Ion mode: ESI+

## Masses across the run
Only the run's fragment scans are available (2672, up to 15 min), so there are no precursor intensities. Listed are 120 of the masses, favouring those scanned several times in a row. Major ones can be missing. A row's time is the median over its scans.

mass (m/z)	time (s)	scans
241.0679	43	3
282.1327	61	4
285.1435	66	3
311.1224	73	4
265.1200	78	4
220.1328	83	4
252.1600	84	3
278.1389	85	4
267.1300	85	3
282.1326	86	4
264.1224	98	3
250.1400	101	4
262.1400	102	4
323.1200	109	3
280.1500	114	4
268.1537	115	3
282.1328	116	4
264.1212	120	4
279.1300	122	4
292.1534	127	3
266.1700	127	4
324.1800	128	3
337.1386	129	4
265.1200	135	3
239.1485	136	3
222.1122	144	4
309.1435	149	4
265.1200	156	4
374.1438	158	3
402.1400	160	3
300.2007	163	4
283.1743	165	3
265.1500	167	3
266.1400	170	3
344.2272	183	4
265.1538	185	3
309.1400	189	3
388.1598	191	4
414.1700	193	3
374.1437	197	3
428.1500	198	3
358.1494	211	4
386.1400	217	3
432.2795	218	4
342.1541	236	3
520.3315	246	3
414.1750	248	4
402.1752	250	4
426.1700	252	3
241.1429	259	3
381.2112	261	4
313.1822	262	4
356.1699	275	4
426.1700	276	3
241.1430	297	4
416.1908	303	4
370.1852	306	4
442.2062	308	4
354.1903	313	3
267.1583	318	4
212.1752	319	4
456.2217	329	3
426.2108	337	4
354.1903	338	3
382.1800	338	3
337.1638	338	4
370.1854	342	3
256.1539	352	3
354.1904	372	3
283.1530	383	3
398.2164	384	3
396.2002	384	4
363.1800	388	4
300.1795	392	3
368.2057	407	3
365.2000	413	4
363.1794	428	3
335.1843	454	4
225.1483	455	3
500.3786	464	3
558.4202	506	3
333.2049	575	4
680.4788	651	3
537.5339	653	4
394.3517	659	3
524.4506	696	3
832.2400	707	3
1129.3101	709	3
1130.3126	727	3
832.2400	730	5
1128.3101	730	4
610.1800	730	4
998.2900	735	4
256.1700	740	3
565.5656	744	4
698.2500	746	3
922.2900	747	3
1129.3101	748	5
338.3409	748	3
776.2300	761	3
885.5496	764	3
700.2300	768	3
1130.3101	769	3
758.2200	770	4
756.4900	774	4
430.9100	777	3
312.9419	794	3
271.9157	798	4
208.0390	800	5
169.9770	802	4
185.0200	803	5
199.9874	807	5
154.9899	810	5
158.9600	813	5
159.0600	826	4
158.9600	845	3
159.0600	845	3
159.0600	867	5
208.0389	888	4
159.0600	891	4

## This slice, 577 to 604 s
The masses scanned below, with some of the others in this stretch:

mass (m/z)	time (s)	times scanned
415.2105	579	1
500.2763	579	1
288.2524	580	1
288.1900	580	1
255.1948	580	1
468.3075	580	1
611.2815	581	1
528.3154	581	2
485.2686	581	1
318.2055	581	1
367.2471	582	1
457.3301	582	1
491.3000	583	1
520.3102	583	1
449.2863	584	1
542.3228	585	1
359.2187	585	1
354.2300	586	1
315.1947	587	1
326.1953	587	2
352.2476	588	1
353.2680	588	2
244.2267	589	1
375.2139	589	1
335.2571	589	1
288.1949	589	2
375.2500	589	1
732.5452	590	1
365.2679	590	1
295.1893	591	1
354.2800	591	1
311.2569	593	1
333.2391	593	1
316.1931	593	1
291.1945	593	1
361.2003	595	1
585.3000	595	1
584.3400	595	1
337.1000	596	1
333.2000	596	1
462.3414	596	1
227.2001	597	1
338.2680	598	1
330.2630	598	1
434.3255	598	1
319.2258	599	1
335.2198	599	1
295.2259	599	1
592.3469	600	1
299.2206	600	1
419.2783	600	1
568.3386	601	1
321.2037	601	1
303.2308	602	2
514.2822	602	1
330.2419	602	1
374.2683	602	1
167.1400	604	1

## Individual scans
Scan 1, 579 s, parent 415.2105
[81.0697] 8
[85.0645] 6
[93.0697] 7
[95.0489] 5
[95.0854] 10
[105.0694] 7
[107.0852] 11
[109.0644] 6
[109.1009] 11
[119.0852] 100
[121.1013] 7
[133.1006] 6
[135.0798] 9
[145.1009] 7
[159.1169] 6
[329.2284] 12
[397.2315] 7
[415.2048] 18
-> Composition C24H31O6+; not identified further. (p = 0.94).
Peak assignments:
81.0697 = C6H9+
85.0645 = C5H9O+
93.0697 = C7H9+
95.0489 = C6H7O+
95.0854 = C7H11+
105.0694 = C8H9+
107.0852 = C8H11+
109.0644 = C7H9O+
109.1009 = C8H13+
119.0852 = C9H11+
135.0798 = C9H11O+
159.1169 = C12H15+

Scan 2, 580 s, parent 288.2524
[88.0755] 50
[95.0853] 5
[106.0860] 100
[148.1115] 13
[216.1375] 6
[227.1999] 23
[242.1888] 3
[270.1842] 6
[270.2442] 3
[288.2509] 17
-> Tentative: Lauryl diethanolamide (C16H33NO3, [M+H]+), CCCCCCCCCCCC(=O)N(CCO)CCO, or a close isomer. Chain, branch and double-bond positions are not determined. Class: Lipids and lipid-like molecules > Fatty Acyls.
Peak assignments:
88.0755 = C4H10NO+
95.0853 = C7H11+
106.0860 = C4H12NO2+
227.1999 = C14H27O2+
288.2509 = C16H34NO3+ precursor

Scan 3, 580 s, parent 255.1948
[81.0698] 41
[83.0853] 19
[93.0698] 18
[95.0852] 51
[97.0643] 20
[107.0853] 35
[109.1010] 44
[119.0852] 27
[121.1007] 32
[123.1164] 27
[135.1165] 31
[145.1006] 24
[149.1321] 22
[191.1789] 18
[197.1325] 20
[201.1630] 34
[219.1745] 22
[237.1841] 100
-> Composition C15H27O3+; not identified further. (p = 0.95).
Peak assignments:
81.0698 = C6H9+
83.0853 = C6H11+
93.0698 = C7H9+
95.0852 = C7H11+
97.0643 = C6H9O+
107.0853 = C8H11+
109.1010 = C8H13+
119.0852 = C9H11+
123.1164 = C9H15+
135.1165 = C10H15+
149.1321 = C11H17+
191.1789 = C14H23+
201.1630 = C15H21+
219.1745 = C15H23O+
237.1841 = C15H25O2+

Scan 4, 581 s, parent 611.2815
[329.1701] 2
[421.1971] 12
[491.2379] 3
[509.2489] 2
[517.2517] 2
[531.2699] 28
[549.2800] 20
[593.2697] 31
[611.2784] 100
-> Likely formula C32H44O10 ([M+Na]+, ion C32H44NaO10+). (p = 0.99). Class: Macrolides and analogues.
Peak assignments:
421.1971 = C24H30NaO5+
491.2379 = C28H36NaO6+
509.2489 = C28H38NaO7+
531.2699 = C31H40NaO6+
549.2800 = C31H42NaO7+
593.2697 = C32H42NaO9+
611.2784 = C32H44NaO10+ precursor

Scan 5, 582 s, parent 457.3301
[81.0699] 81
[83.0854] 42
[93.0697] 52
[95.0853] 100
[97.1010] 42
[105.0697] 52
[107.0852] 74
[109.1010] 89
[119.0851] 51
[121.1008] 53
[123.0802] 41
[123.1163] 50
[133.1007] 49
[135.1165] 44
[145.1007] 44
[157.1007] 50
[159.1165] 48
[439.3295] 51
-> Composition C29H45O4+; not identified further. (p = 0.97).
Peak assignments:
81.0699 = C6H9+
83.0854 = C6H11+
93.0697 = C7H9+
95.0853 = C7H11+
97.1010 = C7H13+
105.0697 = C8H9+
107.0852 = C8H11+
109.1010 = C8H13+
119.0851 = C9H11+
123.0802 = C8H11O+
123.1163 = C9H15+
135.1165 = C10H15+
157.1007 = C12H13+
159.1165 = C12H15+

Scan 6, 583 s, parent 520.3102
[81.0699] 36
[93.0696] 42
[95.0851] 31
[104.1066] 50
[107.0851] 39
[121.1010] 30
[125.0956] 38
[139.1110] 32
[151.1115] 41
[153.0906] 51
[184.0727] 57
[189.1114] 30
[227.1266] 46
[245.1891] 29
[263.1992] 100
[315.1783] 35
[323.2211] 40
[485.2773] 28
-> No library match. Formula: undetermined. Fragments with one fitting formula: 153.0906 C9H13O2+, 151.1115 C10H15O+, 139.1110 C9H15O+, 125.0956 C8H13O+, 107.0851 C8H11+, 104.1066 C5H14NO+, 95.0851 C7H11+, 93.0696 C7H9+, 81.0699 C6H9+. Possible markers: 104.1066 (choline).

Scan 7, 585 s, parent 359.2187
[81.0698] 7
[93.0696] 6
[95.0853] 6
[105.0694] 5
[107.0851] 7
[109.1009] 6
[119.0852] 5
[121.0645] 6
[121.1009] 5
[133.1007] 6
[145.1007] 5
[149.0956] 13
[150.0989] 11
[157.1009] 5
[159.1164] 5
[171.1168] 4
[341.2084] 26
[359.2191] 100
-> Likely formula C20H32O4 ([M+Na]+, ion C20H32NaO4+). (p = 0.74). Class: Prenol lipids.
Structure candidates for C20H32O4 [M+Na]+, most likely first:
0.10 Prostaglandin A1, CCCCCC(O)C=CC1C=CC(=O)C1CCCCCCC(=O)O
0.04 PGB1, CCCCCC(O)C=CC1=C(CCCCCCC(=O)O)C(=O)CC1
0.86 not listed
Peak assignments:
81.0698 = C6H9+
93.0696 = C7H9+
95.0853 = C7H11+
105.0694 = C8H9+
107.0851 = C8H11+
109.1009 = C8H13+
119.0852 = C9H11+
121.0645 = C8H9O+
149.0956 = C10H13O+
157.1009 = C12H13+
159.1164 = C12H15+
171.1168 = C13H15+
341.2084 = C20H30NaO3+
359.2191 = C20H32NaO4+ precursor

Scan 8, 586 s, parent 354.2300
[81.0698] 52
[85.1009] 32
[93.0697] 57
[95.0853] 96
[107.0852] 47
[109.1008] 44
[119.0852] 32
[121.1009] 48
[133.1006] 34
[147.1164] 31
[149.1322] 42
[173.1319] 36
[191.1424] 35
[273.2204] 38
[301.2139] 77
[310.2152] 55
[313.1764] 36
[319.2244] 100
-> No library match. Formula: undetermined. Fragments with one fitting formula: 173.1319 C13H17+, 149.1322 C11H17+, 147.1164 C11H15+, 119.0852 C9H11+, 109.1008 C8H13+, 107.0852 C8H11+, 95.0853 C7H11+, 93.0697 C7H9+, 85.1009 C6H13+, 81.0698 C6H9+.

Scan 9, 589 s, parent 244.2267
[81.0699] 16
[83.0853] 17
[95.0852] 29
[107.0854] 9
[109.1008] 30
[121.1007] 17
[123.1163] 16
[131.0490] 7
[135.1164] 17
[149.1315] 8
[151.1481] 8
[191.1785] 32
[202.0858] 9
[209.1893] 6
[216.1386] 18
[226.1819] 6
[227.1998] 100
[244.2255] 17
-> Composition C14H30NO2+; not identified further. (p = 1.00).
Peak assignments:
81.0699 = C6H9+
83.0853 = C6H11+
95.0852 = C7H11+
107.0854 = C8H11+
109.1008 = C8H13+
123.1163 = C9H15+
149.1315 = C11H17+
151.1481 = C11H19+
191.1785 = C14H23+
209.1893 = C14H25O+
227.1998 = C14H27O2+
244.2255 = C14H30NO2+ precursor

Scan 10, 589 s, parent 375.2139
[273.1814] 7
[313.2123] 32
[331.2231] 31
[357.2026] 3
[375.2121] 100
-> Likely formula C20H32O5 ([M+Na]+, ion C20H32NaO5+). (p = 0.97).
Structure candidates for C20H32O5 [M+Na]+, most likely first:
0.16 Neorustmicin D, CCC1OC(=O)C(C)C(O)C(=O)CC(C)=CC(C)C(O)C(C)=CC1C
0.08 Narbonolide, CCC1OC(=O)C(C)C(=O)C(C)C(O)C(C)CC(C)C(=O)C=CC1C
0.07 Neorustmicin C, CCC1OC(=O)C(C)C(O)C(C)=CC(=O)CC(C)C(O)C(C)=CC1C
0.69 not listed
Peak assignments:
273.1814 = C16H26NaO2+
313.2123 = C19H30NaO2+
331.2231 = C19H32NaO3+
357.2026 = C20H30NaO4+
375.2121 = C20H32NaO5+ precursor

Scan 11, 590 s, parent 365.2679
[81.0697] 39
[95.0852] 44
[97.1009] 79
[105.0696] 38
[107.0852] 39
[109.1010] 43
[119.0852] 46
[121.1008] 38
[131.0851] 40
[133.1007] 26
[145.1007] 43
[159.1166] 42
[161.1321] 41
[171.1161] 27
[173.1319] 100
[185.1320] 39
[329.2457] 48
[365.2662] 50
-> Composition C22H37O4+; not identified further. (p = 1.00).
Peak assignments:
81.0697 = C6H9+
95.0852 = C7H11+
97.1009 = C7H13+
105.0696 = C8H9+
107.0852 = C8H11+
109.1010 = C8H13+
119.0852 = C9H11+
131.0851 = C10H11+
159.1166 = C12H15+
161.1321 = C12H17+
171.1161 = C13H15+
173.1319 = C13H17+
185.1320 = C14H17+
329.2457 = C22H33O2+
365.2662 = C22H37O4+ precursor

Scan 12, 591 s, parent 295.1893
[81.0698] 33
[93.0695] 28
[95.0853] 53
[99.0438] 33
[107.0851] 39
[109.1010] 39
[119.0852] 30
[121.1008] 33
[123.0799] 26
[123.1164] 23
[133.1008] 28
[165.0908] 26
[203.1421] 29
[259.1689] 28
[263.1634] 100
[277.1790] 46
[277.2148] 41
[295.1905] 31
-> Composition C17H27O4+; not identified further. (p = 0.95).
Peak assignments:
81.0698 = C6H9+
93.0695 = C7H9+
95.0853 = C7H11+
99.0438 = C5H7O2+
107.0851 = C8H11+
109.1010 = C8H13+
119.0852 = C9H11+
123.0799 = C8H11O+
123.1164 = C9H15+
165.0908 = C10H13O2+
203.1421 = C14H19O+
259.1689 = C17H23O2+
263.1634 = C16H23O3+
277.1790 = C17H25O3+
295.1905 = C17H27O4+ precursor

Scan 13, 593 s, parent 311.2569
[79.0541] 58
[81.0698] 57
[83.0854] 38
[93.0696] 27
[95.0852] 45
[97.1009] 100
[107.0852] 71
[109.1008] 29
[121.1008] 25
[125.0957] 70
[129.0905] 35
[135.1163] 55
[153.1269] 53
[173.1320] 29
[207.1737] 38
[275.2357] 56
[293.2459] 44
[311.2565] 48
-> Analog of FA 20:2; mass difference +1.9793, +O -CH2. So [M+H]+ of C19H34O3. The formula is firmer than the structure.
Peak assignments:
79.0541 = C6H7+
81.0698 = C6H9+
83.0854 = C6H11+
93.0696 = C7H9+
95.0852 = C7H11+
97.1009 = C7H13+
107.0852 = C8H11+
109.1008 = C8H13+
125.0957 = C8H13O+
135.1163 = C10H15+
153.1269 = C10H17O+
275.2357 = C19H31O+
293.2459 = C19H33O2+
311.2565 = C19H35O3+ precursor

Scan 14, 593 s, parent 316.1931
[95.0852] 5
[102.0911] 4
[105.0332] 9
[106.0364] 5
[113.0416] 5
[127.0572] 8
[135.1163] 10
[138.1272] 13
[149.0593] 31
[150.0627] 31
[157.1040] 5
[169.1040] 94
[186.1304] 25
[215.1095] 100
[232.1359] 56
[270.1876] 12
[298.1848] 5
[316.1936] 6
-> Likely formula C16H29NO3S ([M+H]+, ion C16H30NO3S+). (p = 0.93).
Peak assignments:
95.0852 = C7H11+
102.0911 = C5H12NO+
105.0332 = C7H5O+
113.0416 = C6H9S+
127.0572 = C7H11S+
135.1163 = C10H15+
138.1272 = C9H16N+
149.0593 = C9H9O2+
157.1040 = C9H17S+
169.1040 = C10H17S+
186.1304 = C10H20NS+
215.1095 = C11H19O2S+
232.1359 = C11H22NO2S+
270.1876 = C15H28NOS+
316.1936 = C16H30NO3S+ precursor

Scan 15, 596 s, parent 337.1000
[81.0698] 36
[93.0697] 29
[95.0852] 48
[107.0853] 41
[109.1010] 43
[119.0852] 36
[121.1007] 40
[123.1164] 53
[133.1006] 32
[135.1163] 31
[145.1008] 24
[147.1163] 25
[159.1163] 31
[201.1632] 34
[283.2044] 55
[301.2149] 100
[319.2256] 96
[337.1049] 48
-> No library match. Formula: undetermined. Fragments with one fitting formula: 135.1163 C10H15+, 123.1164 C9H15+, 119.0852 C9H11+, 109.1010 C8H13+, 107.0853 C8H11+, 95.0852 C7H11+, 93.0697 C7H9+, 81.0698 C6H9+.

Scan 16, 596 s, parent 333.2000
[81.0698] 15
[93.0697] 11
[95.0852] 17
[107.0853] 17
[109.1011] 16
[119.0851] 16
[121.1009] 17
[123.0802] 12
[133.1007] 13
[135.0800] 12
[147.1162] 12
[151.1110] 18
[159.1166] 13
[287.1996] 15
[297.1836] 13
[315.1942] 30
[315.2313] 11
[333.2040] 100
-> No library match. Formula: undetermined. Fragments with one fitting formula: 159.1166 C12H15+, 151.1110 C10H15O+, 147.1162 C11H15+, 135.0800 C9H11O+, 123.0802 C8H11O+, 119.0851 C9H11+, 109.1011 C8H13+, 107.0853 C8H11+, 95.0852 C7H11+, 93.0697 C7H9+, 81.0698 C6H9+.

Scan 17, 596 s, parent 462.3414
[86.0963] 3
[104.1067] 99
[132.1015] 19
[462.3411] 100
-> Composition C24H48NO7+; not identified further. (p = 0.90).
Peak assignments:
104.1067 = C5H14NO+
132.1015 = C6H14NO2+
462.3411 = C24H48NO7+ precursor

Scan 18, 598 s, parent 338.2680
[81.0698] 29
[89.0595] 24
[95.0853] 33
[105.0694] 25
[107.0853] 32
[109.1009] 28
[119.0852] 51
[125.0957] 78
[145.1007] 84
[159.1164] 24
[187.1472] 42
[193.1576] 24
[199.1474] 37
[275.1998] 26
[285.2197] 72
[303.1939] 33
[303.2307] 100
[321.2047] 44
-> Likely formula C20H32O3 ([M+NH4]+, ion C20H36NO3+). (p = 0.96).
Peak assignments:
81.0698 = C6H9+
95.0853 = C7H11+
105.0694 = C8H9+
107.0853 = C8H11+
109.1009 = C8H13+
119.0852 = C9H11+
125.0957 = C8H13O+
159.1164 = C12H15+
193.1576 = C13H21O+
275.1998 = C18H27O2+
285.2197 = C20H29O+
303.2307 = C20H31O2+

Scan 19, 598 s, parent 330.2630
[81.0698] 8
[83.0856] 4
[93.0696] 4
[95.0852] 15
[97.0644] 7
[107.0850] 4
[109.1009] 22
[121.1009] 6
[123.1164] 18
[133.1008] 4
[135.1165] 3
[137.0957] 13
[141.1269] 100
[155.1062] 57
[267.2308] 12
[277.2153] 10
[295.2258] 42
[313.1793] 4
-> Composition C18H36NO4+; not identified further. (p = 1.00). Class: Fatty Acyls.
Peak assignments:
81.0698 = C6H9+
93.0696 = C7H9+
95.0852 = C7H11+
97.0644 = C6H9O+
107.0850 = C8H11+
109.1009 = C8H13+
123.1164 = C9H15+
137.0957 = C9H13O+
141.1269 = C9H17O+
155.1062 = C9H15O2+
267.2308 = C17H31O2+
277.2153 = C18H29O2+
295.2258 = C18H31O3+

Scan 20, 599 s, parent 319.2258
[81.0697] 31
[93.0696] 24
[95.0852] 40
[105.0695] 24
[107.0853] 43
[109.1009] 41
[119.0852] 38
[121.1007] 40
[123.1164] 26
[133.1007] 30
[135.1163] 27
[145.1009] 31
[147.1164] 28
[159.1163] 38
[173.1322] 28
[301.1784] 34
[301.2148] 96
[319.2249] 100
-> Composition C20H31O3+; not identified further. (p = 1.00).
Peak assignments:
81.0697 = C6H9+
93.0696 = C7H9+
95.0852 = C7H11+
105.0695 = C8H9+
107.0853 = C8H11+
109.1009 = C8H13+
119.0852 = C9H11+
123.1164 = C9H15+
135.1163 = C10H15+
147.1164 = C11H15+
159.1163 = C12H15+
173.1322 = C13H17+
301.2148 = C20H29O2+
319.2249 = C20H31O3+ precursor

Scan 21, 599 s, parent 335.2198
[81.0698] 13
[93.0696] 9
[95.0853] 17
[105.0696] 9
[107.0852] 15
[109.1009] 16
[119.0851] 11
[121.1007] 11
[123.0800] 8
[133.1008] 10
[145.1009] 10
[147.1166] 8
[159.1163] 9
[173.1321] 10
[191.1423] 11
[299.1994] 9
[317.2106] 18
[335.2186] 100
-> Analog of 6-Oxocativic acid (CC1=CC(=O)C2C(C)(C)CCCC2(C)C1CCC(C)CC(=O)O); mass difference +13.9793, +O -H2. Formula C20H30O4, [M+H]+. The link is tentative.
Peak assignments:
81.0698 = C6H9+
93.0696 = C7H9+
95.0853 = C7H11+
105.0696 = C8H9+
107.0852 = C8H11+
109.1009 = C8H13+
119.0851 = C9H11+
123.0800 = C8H11O+
147.1166 = C11H15+
159.1163 = C12H15+
173.1321 = C13H17+
299.1994 = C20H27O2+
317.2106 = C20H29O3+
335.2186 = C20H31O4+ precursor

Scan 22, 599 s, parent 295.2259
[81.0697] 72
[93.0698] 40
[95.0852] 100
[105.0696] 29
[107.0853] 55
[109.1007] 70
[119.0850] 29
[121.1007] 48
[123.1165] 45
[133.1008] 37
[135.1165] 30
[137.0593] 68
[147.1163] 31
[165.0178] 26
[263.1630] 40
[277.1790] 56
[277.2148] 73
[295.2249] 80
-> Composition C18H31O3+; not identified further. (p = 1.00).
Peak assignments:
81.0697 = C6H9+
93.0698 = C7H9+
95.0852 = C7H11+
105.0696 = C8H9+
107.0853 = C8H11+
109.1007 = C8H13+
119.0850 = C9H11+
123.1165 = C9H15+
135.1165 = C10H15+
137.0593 = C8H9O2+
147.1163 = C11H15+
277.2148 = C18H29O2+
295.2249 = C18H31O3+ precursor

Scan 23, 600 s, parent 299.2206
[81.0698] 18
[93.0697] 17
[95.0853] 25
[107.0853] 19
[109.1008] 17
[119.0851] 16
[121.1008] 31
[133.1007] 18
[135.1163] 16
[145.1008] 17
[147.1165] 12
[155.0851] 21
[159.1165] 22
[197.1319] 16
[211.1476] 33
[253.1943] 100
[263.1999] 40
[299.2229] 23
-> Composition C17H31O4+; not identified further. This ion alone may not settle the call. (p = 0.92).
Peak assignments:
81.0698 = C6H9+
93.0697 = C7H9+
95.0853 = C7H11+
107.0853 = C8H11+
109.1008 = C8H13+
119.0851 = C9H11+
135.1163 = C10H15+
147.1165 = C11H15+
155.0851 = C12H11+
159.1165 = C12H15+
197.1319 = C15H17+
211.1476 = C16H19+
263.1999 = C17H27O2+
299.2229 = C17H31O4+ precursor

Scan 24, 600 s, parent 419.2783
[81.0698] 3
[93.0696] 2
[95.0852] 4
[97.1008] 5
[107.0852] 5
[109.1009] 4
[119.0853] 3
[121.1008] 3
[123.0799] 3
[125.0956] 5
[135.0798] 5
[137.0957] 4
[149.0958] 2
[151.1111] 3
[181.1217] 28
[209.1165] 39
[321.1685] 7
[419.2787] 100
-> Composition C25H39O5+; not identified further. (p = 1.00). Class: Prenol lipids.
Peak assignments:
81.0698 = C6H9+
93.0696 = C7H9+
95.0852 = C7H11+
97.1008 = C7H13+
107.0852 = C8H11+
109.1009 = C8H13+
119.0853 = C9H11+
123.0799 = C8H11O+
125.0956 = C8H13O+
135.0798 = C9H11O+
137.0957 = C9H13O+
149.0958 = C10H13O+
151.1111 = C10H15O+
181.1217 = C11H17O2+
209.1165 = C12H17O3+
321.1685 = C18H25O5+
419.2787 = C25H39O5+ precursor

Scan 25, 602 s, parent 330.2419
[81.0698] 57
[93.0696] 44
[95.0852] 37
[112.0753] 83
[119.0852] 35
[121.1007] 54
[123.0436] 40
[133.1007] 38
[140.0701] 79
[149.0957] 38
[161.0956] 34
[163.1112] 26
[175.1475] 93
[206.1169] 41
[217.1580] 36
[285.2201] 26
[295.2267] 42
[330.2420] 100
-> Composition C21H32NO2+; not identified further. (p = 0.99). Class: Prenol lipids.
Peak assignments:
81.0698 = C6H9+
93.0696 = C7H9+
95.0852 = C7H11+
112.0753 = C6H10NO+
119.0852 = C9H11+
123.0436 = C7H7O2+
140.0701 = C7H10NO2+
149.0957 = C10H13O+
161.0956 = C11H13O+
163.1112 = C11H15O+
175.1475 = C13H19+
206.1169 = C12H16NO2+
217.1580 = C15H21O+
285.2201 = C20H29O+
330.2420 = C21H32NO2+ precursor

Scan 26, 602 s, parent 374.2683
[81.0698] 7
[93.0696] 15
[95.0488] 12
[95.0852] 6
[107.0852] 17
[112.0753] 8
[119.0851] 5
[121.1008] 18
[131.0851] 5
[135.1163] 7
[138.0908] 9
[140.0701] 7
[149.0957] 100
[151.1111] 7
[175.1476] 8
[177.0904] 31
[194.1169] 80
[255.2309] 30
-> Composition C23H36NO3+; not identified further. (p = 0.99).
Peak assignments:
81.0698 = C6H9+
93.0696 = C7H9+
95.0488 = C6H7O+
95.0852 = C7H11+
107.0852 = C8H11+
112.0753 = C6H10NO+
119.0851 = C9H11+
131.0851 = C10H11+
135.1163 = C10H15+
138.0908 = C8H12NO+
140.0701 = C7H10NO2+
149.0957 = C10H13O+
151.1111 = C10H15O+
175.1476 = C13H19+
177.0904 = C11H13O2+
194.1169 = C11H16NO2+
255.2309 = C16H31O2+

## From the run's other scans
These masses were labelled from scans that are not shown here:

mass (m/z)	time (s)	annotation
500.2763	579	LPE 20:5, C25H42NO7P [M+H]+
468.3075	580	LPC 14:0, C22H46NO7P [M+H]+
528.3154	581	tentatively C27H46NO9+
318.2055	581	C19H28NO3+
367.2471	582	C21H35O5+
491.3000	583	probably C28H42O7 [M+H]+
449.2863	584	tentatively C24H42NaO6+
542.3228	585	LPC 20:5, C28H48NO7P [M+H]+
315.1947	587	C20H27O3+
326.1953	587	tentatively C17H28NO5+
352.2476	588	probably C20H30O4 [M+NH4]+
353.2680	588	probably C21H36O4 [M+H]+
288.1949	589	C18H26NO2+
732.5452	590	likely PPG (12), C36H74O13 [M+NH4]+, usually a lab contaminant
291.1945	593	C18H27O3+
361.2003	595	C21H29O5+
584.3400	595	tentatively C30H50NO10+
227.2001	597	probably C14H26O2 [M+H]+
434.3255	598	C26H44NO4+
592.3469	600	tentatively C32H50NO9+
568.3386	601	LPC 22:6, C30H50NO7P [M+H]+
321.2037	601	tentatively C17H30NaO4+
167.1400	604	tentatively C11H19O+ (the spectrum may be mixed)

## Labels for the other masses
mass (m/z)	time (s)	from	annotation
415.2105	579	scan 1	C24H31O6+
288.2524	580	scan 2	tentatively Lauryl diethanolamide or an isomer, C16H33NO3 [M+H]+, usually a lab contaminant
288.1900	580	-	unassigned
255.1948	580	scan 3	C15H27O3+
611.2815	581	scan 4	probably C32H44O10 [M+Na]+
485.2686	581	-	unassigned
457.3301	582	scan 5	C29H45O4+
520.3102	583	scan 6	unassigned
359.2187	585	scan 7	probably C20H32O4 [M+Na]+
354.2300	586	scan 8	unassigned
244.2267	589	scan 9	C14H30NO2+
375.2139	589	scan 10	probably C20H32O5 [M+Na]+
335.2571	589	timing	probably [M+H-H2O]+ of the molecule that gives 353.2680 (C21H36O4)
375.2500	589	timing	probably [M+Na]+ of the molecule that gives 353.2680 (C21H36O4)
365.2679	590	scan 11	C22H37O4+
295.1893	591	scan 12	C17H27O4+
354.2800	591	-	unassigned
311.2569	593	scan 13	probably C19H34O3 [M+H]+
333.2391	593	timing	probably [M+Na]+ of the molecule that gives 311.2569 (C19H34O3)
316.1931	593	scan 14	probably C16H29NO3S [M+H]+
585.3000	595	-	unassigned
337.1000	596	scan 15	unassigned
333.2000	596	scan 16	unassigned
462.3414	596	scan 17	C24H48NO7+
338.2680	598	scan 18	probably C20H32O3 [M+NH4]+
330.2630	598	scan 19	C18H36NO4+
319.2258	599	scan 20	C20H31O3+
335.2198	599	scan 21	probably C20H30O4 [M+H]+
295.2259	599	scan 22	C18H31O3+
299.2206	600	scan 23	probably C17H31O4+
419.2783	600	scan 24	C25H39O5+
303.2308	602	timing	probably [M+H-H2O]+ of the molecule that gives 338.2680 (C20H32O3)
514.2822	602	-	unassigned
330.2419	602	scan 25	C21H32NO2+
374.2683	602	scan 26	C23H36NO3+

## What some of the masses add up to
- At 588 s, 3 masses probably come from one molecule, C21H36O4: 353.2680 [M+H]+, 375.2500 [M+Na]+ and 335.2571 [M+H-H2O]+.
- At 593 s, 2 masses probably come from one molecule, C19H34O3: 311.2569 [M+H]+ and 333.2391 [M+Na]+.
- At 598 s, 2 masses probably come from one molecule, C20H32O3: 338.2680 [M+NH4]+ and 303.2308 [M+H-H2O]+.